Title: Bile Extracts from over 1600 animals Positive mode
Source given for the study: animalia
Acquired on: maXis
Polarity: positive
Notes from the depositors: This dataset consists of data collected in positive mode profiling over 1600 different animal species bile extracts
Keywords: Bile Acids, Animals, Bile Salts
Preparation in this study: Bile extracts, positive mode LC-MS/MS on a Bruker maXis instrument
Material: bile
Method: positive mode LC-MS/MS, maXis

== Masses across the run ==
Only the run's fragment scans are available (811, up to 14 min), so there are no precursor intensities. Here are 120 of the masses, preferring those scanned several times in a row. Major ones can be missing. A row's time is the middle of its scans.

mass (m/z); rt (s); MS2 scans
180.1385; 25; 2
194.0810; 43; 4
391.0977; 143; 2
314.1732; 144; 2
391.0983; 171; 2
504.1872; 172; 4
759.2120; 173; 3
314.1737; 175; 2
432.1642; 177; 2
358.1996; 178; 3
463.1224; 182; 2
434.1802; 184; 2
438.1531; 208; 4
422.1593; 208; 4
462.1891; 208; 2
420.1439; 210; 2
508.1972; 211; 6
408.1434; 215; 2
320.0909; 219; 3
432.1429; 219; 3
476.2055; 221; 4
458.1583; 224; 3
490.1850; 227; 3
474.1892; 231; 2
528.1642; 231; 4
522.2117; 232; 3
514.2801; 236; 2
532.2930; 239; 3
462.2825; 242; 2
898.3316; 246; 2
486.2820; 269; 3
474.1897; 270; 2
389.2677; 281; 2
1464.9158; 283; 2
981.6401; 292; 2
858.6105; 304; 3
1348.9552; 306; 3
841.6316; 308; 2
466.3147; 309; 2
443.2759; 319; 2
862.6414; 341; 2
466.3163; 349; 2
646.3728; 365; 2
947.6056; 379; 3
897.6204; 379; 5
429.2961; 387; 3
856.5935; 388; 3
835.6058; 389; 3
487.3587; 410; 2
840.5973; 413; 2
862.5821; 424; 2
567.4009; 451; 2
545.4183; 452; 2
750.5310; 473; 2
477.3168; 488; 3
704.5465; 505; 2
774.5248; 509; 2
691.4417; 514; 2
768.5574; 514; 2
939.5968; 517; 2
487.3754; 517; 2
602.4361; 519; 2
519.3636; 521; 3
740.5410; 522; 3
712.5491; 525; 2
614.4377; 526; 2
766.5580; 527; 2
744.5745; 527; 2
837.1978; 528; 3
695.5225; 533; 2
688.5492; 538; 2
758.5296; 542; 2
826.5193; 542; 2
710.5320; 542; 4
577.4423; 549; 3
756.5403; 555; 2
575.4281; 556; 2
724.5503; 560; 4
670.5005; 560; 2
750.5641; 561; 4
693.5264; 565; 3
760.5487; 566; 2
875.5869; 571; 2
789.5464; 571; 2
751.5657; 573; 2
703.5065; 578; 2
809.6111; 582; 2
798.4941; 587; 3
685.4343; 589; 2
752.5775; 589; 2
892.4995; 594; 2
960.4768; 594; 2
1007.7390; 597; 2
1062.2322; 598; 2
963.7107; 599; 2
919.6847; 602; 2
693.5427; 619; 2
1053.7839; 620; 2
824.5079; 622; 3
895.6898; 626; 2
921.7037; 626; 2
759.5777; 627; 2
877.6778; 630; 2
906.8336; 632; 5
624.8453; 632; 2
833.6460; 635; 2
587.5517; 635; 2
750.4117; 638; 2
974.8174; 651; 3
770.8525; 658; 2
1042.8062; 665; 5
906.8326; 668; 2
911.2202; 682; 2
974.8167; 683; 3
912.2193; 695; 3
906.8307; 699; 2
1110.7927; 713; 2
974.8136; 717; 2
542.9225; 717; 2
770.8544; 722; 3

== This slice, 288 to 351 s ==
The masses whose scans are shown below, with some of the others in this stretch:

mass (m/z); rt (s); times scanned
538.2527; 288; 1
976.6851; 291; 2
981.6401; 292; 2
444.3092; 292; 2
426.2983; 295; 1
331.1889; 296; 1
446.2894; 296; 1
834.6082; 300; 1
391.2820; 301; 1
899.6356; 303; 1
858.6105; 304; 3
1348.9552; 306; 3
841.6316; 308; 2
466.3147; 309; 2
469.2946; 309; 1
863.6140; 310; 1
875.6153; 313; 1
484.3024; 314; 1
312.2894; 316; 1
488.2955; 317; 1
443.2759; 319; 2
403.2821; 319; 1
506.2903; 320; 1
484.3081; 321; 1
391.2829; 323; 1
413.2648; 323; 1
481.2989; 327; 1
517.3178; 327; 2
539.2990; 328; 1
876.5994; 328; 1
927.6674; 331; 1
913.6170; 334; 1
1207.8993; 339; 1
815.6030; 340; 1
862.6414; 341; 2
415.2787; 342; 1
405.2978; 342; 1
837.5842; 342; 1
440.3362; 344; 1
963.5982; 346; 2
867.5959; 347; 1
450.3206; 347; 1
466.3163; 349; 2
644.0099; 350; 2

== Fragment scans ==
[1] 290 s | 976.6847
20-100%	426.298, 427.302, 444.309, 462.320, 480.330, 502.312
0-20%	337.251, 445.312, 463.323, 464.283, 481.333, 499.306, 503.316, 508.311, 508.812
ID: Best ion formula, uncertain: C54H94N3O12+. Another ion of the same compound would help confirm this.

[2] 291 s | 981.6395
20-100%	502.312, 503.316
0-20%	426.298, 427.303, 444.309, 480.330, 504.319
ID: Best ion formula, uncertain: C54H90N2NaO12+. Likely class: Steroids and steroid derivatives.

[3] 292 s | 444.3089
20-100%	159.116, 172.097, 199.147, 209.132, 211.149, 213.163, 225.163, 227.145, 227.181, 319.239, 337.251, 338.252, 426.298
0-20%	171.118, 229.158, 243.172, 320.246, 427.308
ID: Ion formula C27H42NO4+; adduct and structure open.
Peaks: 426.298 C27H40NO3+ loss of H2O; 337.251 C24H33O+ loss of C3H9NO3; 319.239 C24H31+; 243.172 C17H23O+; 229.158 C16H21O+; 227.181 C17H23+; 227.145 C16H19O+; 225.163 C17H21+; 213.163 C16H21+; 211.149 C16H19+; 209.132 C16H17+; 199.147 C15H19+; 172.097 C8H14NO3+; 171.118 C13H15+; 159.116 C12H15+

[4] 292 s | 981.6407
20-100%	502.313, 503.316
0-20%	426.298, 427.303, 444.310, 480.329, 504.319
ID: Best ion formula, uncertain: C54H90N2NaO12+. Likely class: Steroids and steroid derivatives.

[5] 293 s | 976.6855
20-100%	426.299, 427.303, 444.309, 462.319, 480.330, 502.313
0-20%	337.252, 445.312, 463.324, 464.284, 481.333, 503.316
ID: Best ion formula, uncertain: C54H94N3O12+. Another ion of the same compound would help confirm this.

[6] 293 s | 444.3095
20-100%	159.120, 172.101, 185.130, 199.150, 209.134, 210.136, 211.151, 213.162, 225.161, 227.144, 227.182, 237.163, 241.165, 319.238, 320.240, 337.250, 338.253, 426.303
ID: [M+H-2H2O]+ of C27H45NO6; probably Ala-CA, CC(NC(=O)CCC(C)C1CCC2C3C(O)CC4CC(O)CCC4(C)C3CC(O)C12C)C(=O)O or a near isomer.
Peaks: 426.303 C27H40NO3+ loss of H2O; 337.250 C24H33O+ loss of C3H9NO3; 237.163 C18H21+; 227.182 C17H23+; 227.144 C16H19O+; 225.161 C17H21+; 213.162 C16H21+; 209.134 C16H17+; 199.150 C15H19+
Possible structures for C27H45NO6 [M+H-2H2O]+ (probability): Ala-CA, CC(NC(=O)CCC(C)C1CCC2C3C(O)CC4CC(O)CCC4(C)C3CC(O)C12C)C(=O)O, p=44%; Cholylsarcosine, CC(CCC(=O)N(C)CC(=O)O)C1CCC2C3C(O)CC4CC(O)CCC4(C)C3CC(O)C12C, p=16%; not listed, p=40%

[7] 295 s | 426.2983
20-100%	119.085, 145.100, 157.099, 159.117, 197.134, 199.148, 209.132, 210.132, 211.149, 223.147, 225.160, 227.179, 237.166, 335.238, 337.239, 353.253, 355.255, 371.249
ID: Precursor loses C3H9NO2 to 335.238. Small ions: 159.117 C12H15+. No confident formula. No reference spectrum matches.

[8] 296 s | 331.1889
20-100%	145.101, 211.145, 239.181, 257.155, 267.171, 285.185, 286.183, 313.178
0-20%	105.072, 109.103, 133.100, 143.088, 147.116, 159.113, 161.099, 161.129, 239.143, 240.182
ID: C20H27O4+; most likely C20H26O4 as [M+H]+. No structure assigned.
Peaks: 313.178 C20H25O3+ loss of H2O; 285.185 C19H25O2+ loss of CH2O2; 257.155 C17H21O2+ loss of C3H6O2; 239.181 C18H23+ loss of C2H4O4; 239.143 C17H19O+ loss of C3H8O3; 147.116 C11H15+ loss of C9H12O4; 145.101 C11H13+ loss of C9H14O4; 133.100 C10H13+ loss of C10H14O4; 105.072 C8H9+

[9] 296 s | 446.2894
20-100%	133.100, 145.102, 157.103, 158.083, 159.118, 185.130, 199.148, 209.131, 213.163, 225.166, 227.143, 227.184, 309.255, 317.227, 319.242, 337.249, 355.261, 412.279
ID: C26H40NO5+; most likely C26H43NO7 as [M+H-2H2O]+. No structure assigned. Likely class: Steroids and steroid derivatives.
Peaks: 355.261 C24H35O2+ loss of C2H5NO3; 337.249 C24H33O+ loss of C2H7NO4; 319.242 C24H31+; 317.227 C24H29+; 309.255 C23H33+ loss of C3H7NO5; 227.143 C16H19O+; 213.163 C16H21+; 209.131 C16H17+; 199.148 C15H19+; 159.118 C12H15+; 158.083 C7H12NO3+; 145.102 C11H13+; 133.100 C10H13+

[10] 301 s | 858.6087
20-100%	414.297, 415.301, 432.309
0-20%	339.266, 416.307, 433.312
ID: Best ion formula, uncertain: C50H84NO10+. Another ion of the same compound would help confirm this.
Peaks: 432.309 C26H42NO4+; 339.266 C24H35O+

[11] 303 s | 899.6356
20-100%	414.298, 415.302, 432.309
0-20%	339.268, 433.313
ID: Ion formula C52H87N2O10+; adduct and structure open. This scan alone may not settle the call.
Peaks: 432.309 C26H42NO4+

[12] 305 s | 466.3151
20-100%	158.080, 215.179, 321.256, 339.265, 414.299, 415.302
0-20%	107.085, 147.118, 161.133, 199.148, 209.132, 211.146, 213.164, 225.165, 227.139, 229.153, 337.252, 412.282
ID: Ion formula C26H44NO6+; adduct and structure open.
Peaks: 412.282 C26H38NO3+ loss of 3 H2O; 339.265 C24H35O+; 337.252 C24H33O+; 321.256 C24H33+; 225.165 C17H21+; 215.179 C16H23+; 213.164 C16H21+; 211.146 C16H19+; 209.132 C16H17+; 199.148 C15H19+; 161.133 C12H17+; 158.080 C7H12NO3+; 147.118 C11H15+; 107.085 C8H11+

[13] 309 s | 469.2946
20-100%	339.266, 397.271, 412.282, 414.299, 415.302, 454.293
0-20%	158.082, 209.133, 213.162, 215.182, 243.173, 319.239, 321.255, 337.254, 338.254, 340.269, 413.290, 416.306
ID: Best ion formula, uncertain: C27H42NaO5+. Another ion of the same compound would help confirm this. Much of the strong signal is not assigned to this ion.

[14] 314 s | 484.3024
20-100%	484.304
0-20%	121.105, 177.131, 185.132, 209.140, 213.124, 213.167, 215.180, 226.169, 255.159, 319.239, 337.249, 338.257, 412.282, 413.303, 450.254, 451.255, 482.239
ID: Best ion formula, uncertain: C26H46NO5S+. This scan alone may not settle the call.
Peaks: 412.282 C26H38NO3+; 319.239 C24H31+; 255.159 C14H23O4+; 215.180 C16H23+; 213.167 C13H25S+; 209.140 C9H21O5+; 185.132 C14H17+; 177.131 C9H21OS+
Possible structures for C26H45NO5S [M+H]+ (probability): CC(CCC(=O)NCCS(=O)(=O)O)C1CCC2C3C(O)CC4CCCCC4(C)C3CCC12C, p=10%; CC1CCC2(C)C(C1)CC(O)C1C3CCC(C(C)CCC(=O)NCCS(=O)(=O)O)C3CCC12, p=5%; not listed, p=85%

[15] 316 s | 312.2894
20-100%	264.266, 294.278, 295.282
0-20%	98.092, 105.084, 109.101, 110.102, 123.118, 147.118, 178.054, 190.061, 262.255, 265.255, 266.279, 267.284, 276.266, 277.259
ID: Ion formula C19H38NO2+; adduct and structure open. This scan alone may not settle the call.
Peaks: 294.278 C19H36NO+ loss of H2O; 276.266 C19H34N+ loss of 2 H2O; 265.255 C18H33O+ loss of CH5NO; 262.255 C18H32N+; 147.118 C11H15+; 123.118 C9H15+ loss of C10H23NO2; 109.101 C8H13+

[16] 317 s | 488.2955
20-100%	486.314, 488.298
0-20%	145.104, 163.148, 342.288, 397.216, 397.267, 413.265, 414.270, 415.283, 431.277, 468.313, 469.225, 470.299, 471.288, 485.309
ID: Best ion formula, uncertain: C26H43NNaO6+. This scan alone may not settle the call.

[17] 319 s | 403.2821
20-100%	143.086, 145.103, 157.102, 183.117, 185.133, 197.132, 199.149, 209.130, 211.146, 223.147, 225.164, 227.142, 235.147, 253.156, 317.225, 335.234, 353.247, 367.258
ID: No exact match. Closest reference: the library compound, CC(C=CC(=O)O)C1CCC2C3C(O)C(O)C4CC(O)CCC4(C)C3CCC12C ([M+H-H2O]+ 389.2686), shifted by +14.0157 (+CH2). Ion formula C25H39O4+. The link is tentative.
Peaks: 353.247 C24H33O2+; 335.234 C24H31O+; 317.225 C24H29+; 227.142 C16H19O+ loss of C9H20O3; 225.164 C17H21+ loss of C8H18O4; 211.146 C16H19+ loss of C9H20O4; 199.149 C15H19+; 197.132 C15H17+; 185.133 C14H17+; 183.117 C14H15+; 157.102 C12H13+; 145.103 C11H13+; 143.086 C11H11+

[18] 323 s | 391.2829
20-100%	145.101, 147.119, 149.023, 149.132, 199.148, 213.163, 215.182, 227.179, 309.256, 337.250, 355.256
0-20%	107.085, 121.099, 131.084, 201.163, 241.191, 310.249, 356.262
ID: [M+H]+ of C24H38O4, probably 12-Ketolithocholic acid, CC(CCC(=O)O)C1CCC2C3CCC4CC(O)CCC4(C)C3CC(=O)C12C. Likely class: Steroids and steroid derivatives.
Peaks: 337.250 C24H33O+ loss of 3 H2O; 309.256 C23H33+; 227.179 C17H23+ loss of C7H16O4; 215.182 C16H23+ loss of C8H16O4; 213.163 C16H21+ loss of C8H18O4; 201.163 C15H21+ loss of C9H18O4; 199.148 C15H19+ loss of C9H20O4; 149.132 C11H17+; 149.023 C8H5O3+; 147.119 C11H15+; 145.101 C11H13+; 131.084 C10H11+; 107.085 C8H11+
Possible structures for C24H38O4 [M+H]+ (probability): 12-Ketolithocholic acid, CC(CCC(=O)O)C1CCC2C3CCC4CC(O)CCC4(C)C3CC(=O)C12C, p=73%; 7beta-Hydroxy-12-oxo-5beta-cholan-24-oic Acid, CC(CCC(=O)O)C1CCC2C3C(O)CC4CCCCC4(C)C3CC(=O)C12C, p=9%; 3a,7k-chenodeoxy-cholic-acid, CC(CCC(=O)O)C1CCC2C3C(=O)CC4CC(O)CCC4(C)C3CCC12C, p=3%; not listed, p=15%

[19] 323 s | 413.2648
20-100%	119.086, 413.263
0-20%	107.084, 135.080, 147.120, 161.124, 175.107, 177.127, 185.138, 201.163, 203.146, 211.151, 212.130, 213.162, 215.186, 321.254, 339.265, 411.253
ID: Appears at about the same time as scan 18, and the two masses fit one molecule, C24H38O4, as [M+H]+ there and [M+Na]+ here. From this scan alone: [M+Na]+ of C24H38O4; a weak lead is 7alpha-hydroxy-3-oxo-5beta-cholan-24-oate, CC(CCC(=O)O)C1CCC2C3C(O)CC4CC(=O)CCC4(C)C3CCC12C or something close to it. This scan alone may not settle the call.
Peaks: 413.263 C24H38NaO4+ precursor; 339.265 C22H36NaO+ loss of C2H2O3; 135.080 C9H11O+; 119.086 C9H11+
Possible structures for C24H38O4 [M+Na]+ (probability): 7alpha-hydroxy-3-oxo-5beta-cholan-24-oate, CC(CCC(=O)O)C1CCC2C3C(O)CC4CC(=O)CCC4(C)C3CCC12C, p=19%; CC(CCC(=O)O)C1CCC2C3CC(=O)C4CC(O)CCC4(C)C3CCC12C, p=12%; Apocholic acid, CC(CCC(=O)O)C1CCC2=C3CCC4CC(O)CCC4(C)C3CC(O)C21C, p=10%; 3beta-Hydroxy-11-oxo-5beta-cholan-24-oic Acid, CC(CCC(=O)O)C1CCC2C3CCC4CC(O)CCC4(C)C3C(=O)CC12C, p=5%; not listed, p=54%

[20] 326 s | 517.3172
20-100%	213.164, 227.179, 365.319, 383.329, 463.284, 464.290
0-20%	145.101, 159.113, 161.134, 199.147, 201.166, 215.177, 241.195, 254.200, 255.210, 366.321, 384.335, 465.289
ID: C27H49O7S+; most likely C27H48O7S as [M+H]+. No structure assigned.
Peaks: 463.284 C27H43O4S+ loss of 3 H2O; 255.210 C19H27+; 241.195 C18H25+; 227.179 C17H23+; 215.177 C16H23+; 213.164 C16H21+; 201.166 C12H25S+; 199.147 C15H19+; 161.134 C9H21S+; 145.101 C11H13+
Possible structures for C27H48O7S [M+H]+ (probability): CC(CCCC(C)C1CCC2C3C(O)CC4CC(O)CCC4(C)C3CC(O)C12C)COS(=O)(=O)O (in silico), p=13%; not listed, p=87%

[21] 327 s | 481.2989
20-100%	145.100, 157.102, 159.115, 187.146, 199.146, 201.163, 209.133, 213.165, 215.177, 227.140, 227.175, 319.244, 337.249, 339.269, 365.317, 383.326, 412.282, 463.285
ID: C27H45O5S+; most likely C27H48O7S as [M+H-2H2O]+. No structure assigned. Likely class: Steroids and steroid derivatives. This scan alone may not settle the call.
Peaks: 463.285 C27H43O4S+ loss of H2O; 337.249 C24H33O+; 215.177 C16H23+; 209.133 C16H17+; 201.163 C15H21+; 199.146 C15H19+; 187.146 C14H19+; 159.115 C12H15+; 157.102 C12H13+; 145.100 C11H13+

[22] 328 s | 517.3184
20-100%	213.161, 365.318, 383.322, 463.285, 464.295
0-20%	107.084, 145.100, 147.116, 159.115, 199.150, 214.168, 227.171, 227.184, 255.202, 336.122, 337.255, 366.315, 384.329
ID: C27H49O7S+; most likely C27H48O7S as [M+H]+. No structure assigned. Likely class: Steroids and steroid derivatives.
Peaks: 463.285 C27H43O4S+ loss of 3 H2O; 337.255 C21H37OS+ loss of C6H12O6; 227.184 C14H27S+; 147.116 C11H15+; 145.100 C11H13+; 107.084 C8H11+
Possible structures for C27H48O7S [M+H]+ (probability): CC(CCCC(C)C1CCC2C3C(O)CC4CC(O)CCC4(C)C3CC(O)C12C)COS(=O)(=O)O (in silico), p=13%; not listed, p=87%

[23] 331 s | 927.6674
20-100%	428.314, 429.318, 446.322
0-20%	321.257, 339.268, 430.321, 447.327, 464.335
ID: Ion formula C54H91N2O10+; adduct and structure open. Likely class: Steroids and steroid derivatives.
Peaks: 428.314 C27H42NO3+
Possible structures for C27H45NO5 [2M+H]+ (probability): COC(=O)CNC(=O)CCC(C)C1CCC2C3C(O)CC4CC(O)CCC4(C)C3CCC12C, p=13%; Sarcoursodeoxycholic acid, CC(CCC(=O)N(C)CC(=O)O)C1CCC2C3C(O)CC4CC(O)CCC4(C)C3CCC12C, p=10%; Ala-HDCA, CC(NC(=O)CCC(C)C1CCC2C3CC(O)C4CC(O)CCC4(C)C3CCC12C)C(=O)O (in silico), p=7%; Alanine conjugated chenodeoxycholic acid, CC(NC(=O)CCC(C)C1CCC2C3C(O)CC4CC(O)CCC4(C)C3CCC12C)C(=O)O, p=5%; not listed, p=65%

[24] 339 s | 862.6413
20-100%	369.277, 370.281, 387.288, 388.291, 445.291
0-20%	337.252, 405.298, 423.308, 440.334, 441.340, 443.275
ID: Best ion formula, uncertain: C50H88NO10+. Another ion of the same compound would help confirm this.
Peaks: 405.298 C25H41O4+; 387.288 C25H39O3+; 369.277 C25H37O2+; 337.252 C24H33O+

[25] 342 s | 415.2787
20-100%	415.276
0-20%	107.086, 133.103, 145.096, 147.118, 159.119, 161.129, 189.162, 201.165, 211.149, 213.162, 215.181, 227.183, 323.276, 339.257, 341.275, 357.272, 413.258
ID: Small ions: 145.096 C6H13N2O2+. No confident formula. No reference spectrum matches.

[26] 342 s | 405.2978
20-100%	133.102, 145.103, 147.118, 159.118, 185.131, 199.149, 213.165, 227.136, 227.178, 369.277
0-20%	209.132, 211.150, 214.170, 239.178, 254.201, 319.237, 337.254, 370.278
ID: Ion formula C25H41O4+; adduct and structure open.
Peaks: 369.277 C25H37O2+ loss of 2 H2O; 337.254 C24H33O+; 227.178 C17H23+ loss of C8H18O4; 213.165 C16H21+ loss of C9H20O4; 211.150 C16H19+; 209.132 C16H17+; 199.149 C15H19+; 185.131 C14H17+; 159.118 C12H15+; 147.118 C11H15+; 145.103 C11H13+; 133.102 C10H13+

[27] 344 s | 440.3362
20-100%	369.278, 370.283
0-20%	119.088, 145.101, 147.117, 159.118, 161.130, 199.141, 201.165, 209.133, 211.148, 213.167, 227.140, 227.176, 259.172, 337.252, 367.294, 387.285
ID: [M+NH4]+ of C25H42O5; probably Cholic Acid, Methyl Ester, COC(=O)CCC(C)C1CCC2C3C(O)CC4CC(O)CCC4(C)C3CC(O)C12C or a near isomer. Likely class: Steroids and steroid derivatives.
Peaks: 369.278 C25H37O2+; 337.252 C24H33O+; 211.148 C16H19+; 209.133 C16H17+; 201.165 C15H21+; 159.118 C12H15+; 147.117 C11H15+; 145.101 C11H13+
Possible structures for C25H42O5 [M+NH4]+ (probability): Cholic Acid, Methyl Ester, COC(=O)CCC(C)C1CCC2C3C(O)CC4CC(O)CCC4(C)C3CC(O)C12C, p=8%; COC(=O)CCC(C)C1CC(O)C2C3C(O)CC4CC(O)CCC4(C)C3CCC12C, p=6%; not listed, p=86%

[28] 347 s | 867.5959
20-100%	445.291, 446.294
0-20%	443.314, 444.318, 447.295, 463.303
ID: Elutes with scan 27, and the two masses fit one molecule, C25H42O5, as [M+NH4]+ there and [2M+Na]+ here. So this ion is probably C50H84NaO10+.

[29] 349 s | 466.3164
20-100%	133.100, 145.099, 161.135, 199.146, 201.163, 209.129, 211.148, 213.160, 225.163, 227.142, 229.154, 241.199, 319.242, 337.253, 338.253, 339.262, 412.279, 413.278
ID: Ion formula C26H44NO6+; adduct and structure open. Likely class: Steroids and steroid derivatives.
Peaks: 338.253 C16H36NO6+ loss of C10H8; 337.253 C24H33O+; 319.242 C24H31+; 227.142 C16H19O+; 225.163 C17H21+; 211.148 C16H19+; 201.163 C15H21+; 199.146 C15H19+; 133.100 C10H13+

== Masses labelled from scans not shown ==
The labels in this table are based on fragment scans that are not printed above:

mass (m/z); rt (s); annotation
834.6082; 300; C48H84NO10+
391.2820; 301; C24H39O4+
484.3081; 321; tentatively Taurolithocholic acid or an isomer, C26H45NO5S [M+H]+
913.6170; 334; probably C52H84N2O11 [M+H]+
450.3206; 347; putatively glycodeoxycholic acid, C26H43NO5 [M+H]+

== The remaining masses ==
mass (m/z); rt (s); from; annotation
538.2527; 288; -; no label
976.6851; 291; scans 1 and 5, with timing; probably [2M+NH4]+ of the molecule that gives 444.3092 (likely Ala-CA or an isomer)
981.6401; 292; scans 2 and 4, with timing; probably [2M+Na]+ of the molecule that gives 444.3092 (likely Ala-CA or an isomer)
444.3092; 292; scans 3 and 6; likely Ala-CA or an isomer, C27H45NO6 [M+H-2H2O]+
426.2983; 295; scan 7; no label
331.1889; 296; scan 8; probably C20H26O4 [M+H]+
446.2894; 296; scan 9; probably C26H43NO7 [M+H-2H2O]+
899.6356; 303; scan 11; probably C52H87N2O10+
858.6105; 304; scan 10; tentatively C50H84NO10+
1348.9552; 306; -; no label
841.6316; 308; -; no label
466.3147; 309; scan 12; C26H44NO6+
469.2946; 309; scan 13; tentatively C27H42NaO5+ (the spectrum may be mixed)
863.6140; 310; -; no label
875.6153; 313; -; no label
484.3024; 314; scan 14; tentatively C26H46NO5S+
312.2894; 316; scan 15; probably C19H38NO2+
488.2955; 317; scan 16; tentatively C26H43NNaO6+
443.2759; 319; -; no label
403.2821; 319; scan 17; C25H39O4+
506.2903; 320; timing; probably [M+Na]+ of the molecule that gives 484.3081 (tentatively Taurolithocholic acid or an isomer)
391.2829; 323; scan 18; likely 12-Ketolithocholic acid, C24H38O4 [M+H]+
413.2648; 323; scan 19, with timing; tentatively 7alpha-hydroxy-3-oxo-5beta-cholan-24-oate or an isomer, C24H38O4 [M+Na]+, though it may just be [M+Na]+ of the molecule that gives 391.2829 (likely 12-Ketolithocholic acid)
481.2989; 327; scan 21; probably C27H48O7S [M+H-2H2O]+
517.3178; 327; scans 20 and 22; probably C27H48O7S [M+H]+
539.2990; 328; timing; probably [M+Na]+ of the molecule that gives 517.3178 (C27H48O7S)
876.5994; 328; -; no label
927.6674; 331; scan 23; C54H91N2O10+
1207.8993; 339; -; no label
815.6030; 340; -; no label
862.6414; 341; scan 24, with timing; probably [2M+NH4]+ of the molecule that gives 440.3362 (likely Cholic Acid, Methyl Ester or an isomer)
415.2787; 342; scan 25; no label
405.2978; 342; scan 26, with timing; probably [M+H-H2O]+ of the molecule that gives 440.3362 (likely Cholic Acid, Methyl Ester or an isomer)
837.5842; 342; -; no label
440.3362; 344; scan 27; likely Cholic Acid, Methyl Ester or an isomer, C25H42O5 [M+NH4]+
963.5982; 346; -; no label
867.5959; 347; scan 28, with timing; probably [2M+Na]+ of the molecule that gives 440.3362 (likely Cholic Acid, Methyl Ester or an isomer)
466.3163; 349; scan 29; C26H44NO6+
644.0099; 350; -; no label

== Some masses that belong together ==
- At 292 s, 3 masses probably come from one molecule, likely Ala-CA or an isomer (C27H45NO6): 444.3092 [M+H-2H2O]+, 981.6401 [2M+Na]+ and 976.6851 [2M+NH4]+.
- At 321 s, 2 masses probably come from one molecule, tentatively Taurolithocholic acid or an isomer (C26H45NO5S): 484.3081 [M+H]+ and 506.2903 [M+Na]+.
- At 327 s, 2 masses probably come from one molecule, C27H48O7S: 517.3178 [M+H]+ and 539.2990 [M+Na]+.
- At 344 s, 4 masses probably come from one molecule, likely Cholic Acid, Methyl Ester or an isomer (C25H42O5): 440.3362 [M+NH4]+, 405.2978 [M+H-H2O]+, 867.5959 [2M+Na]+ and 862.6414 [2M+NH4]+.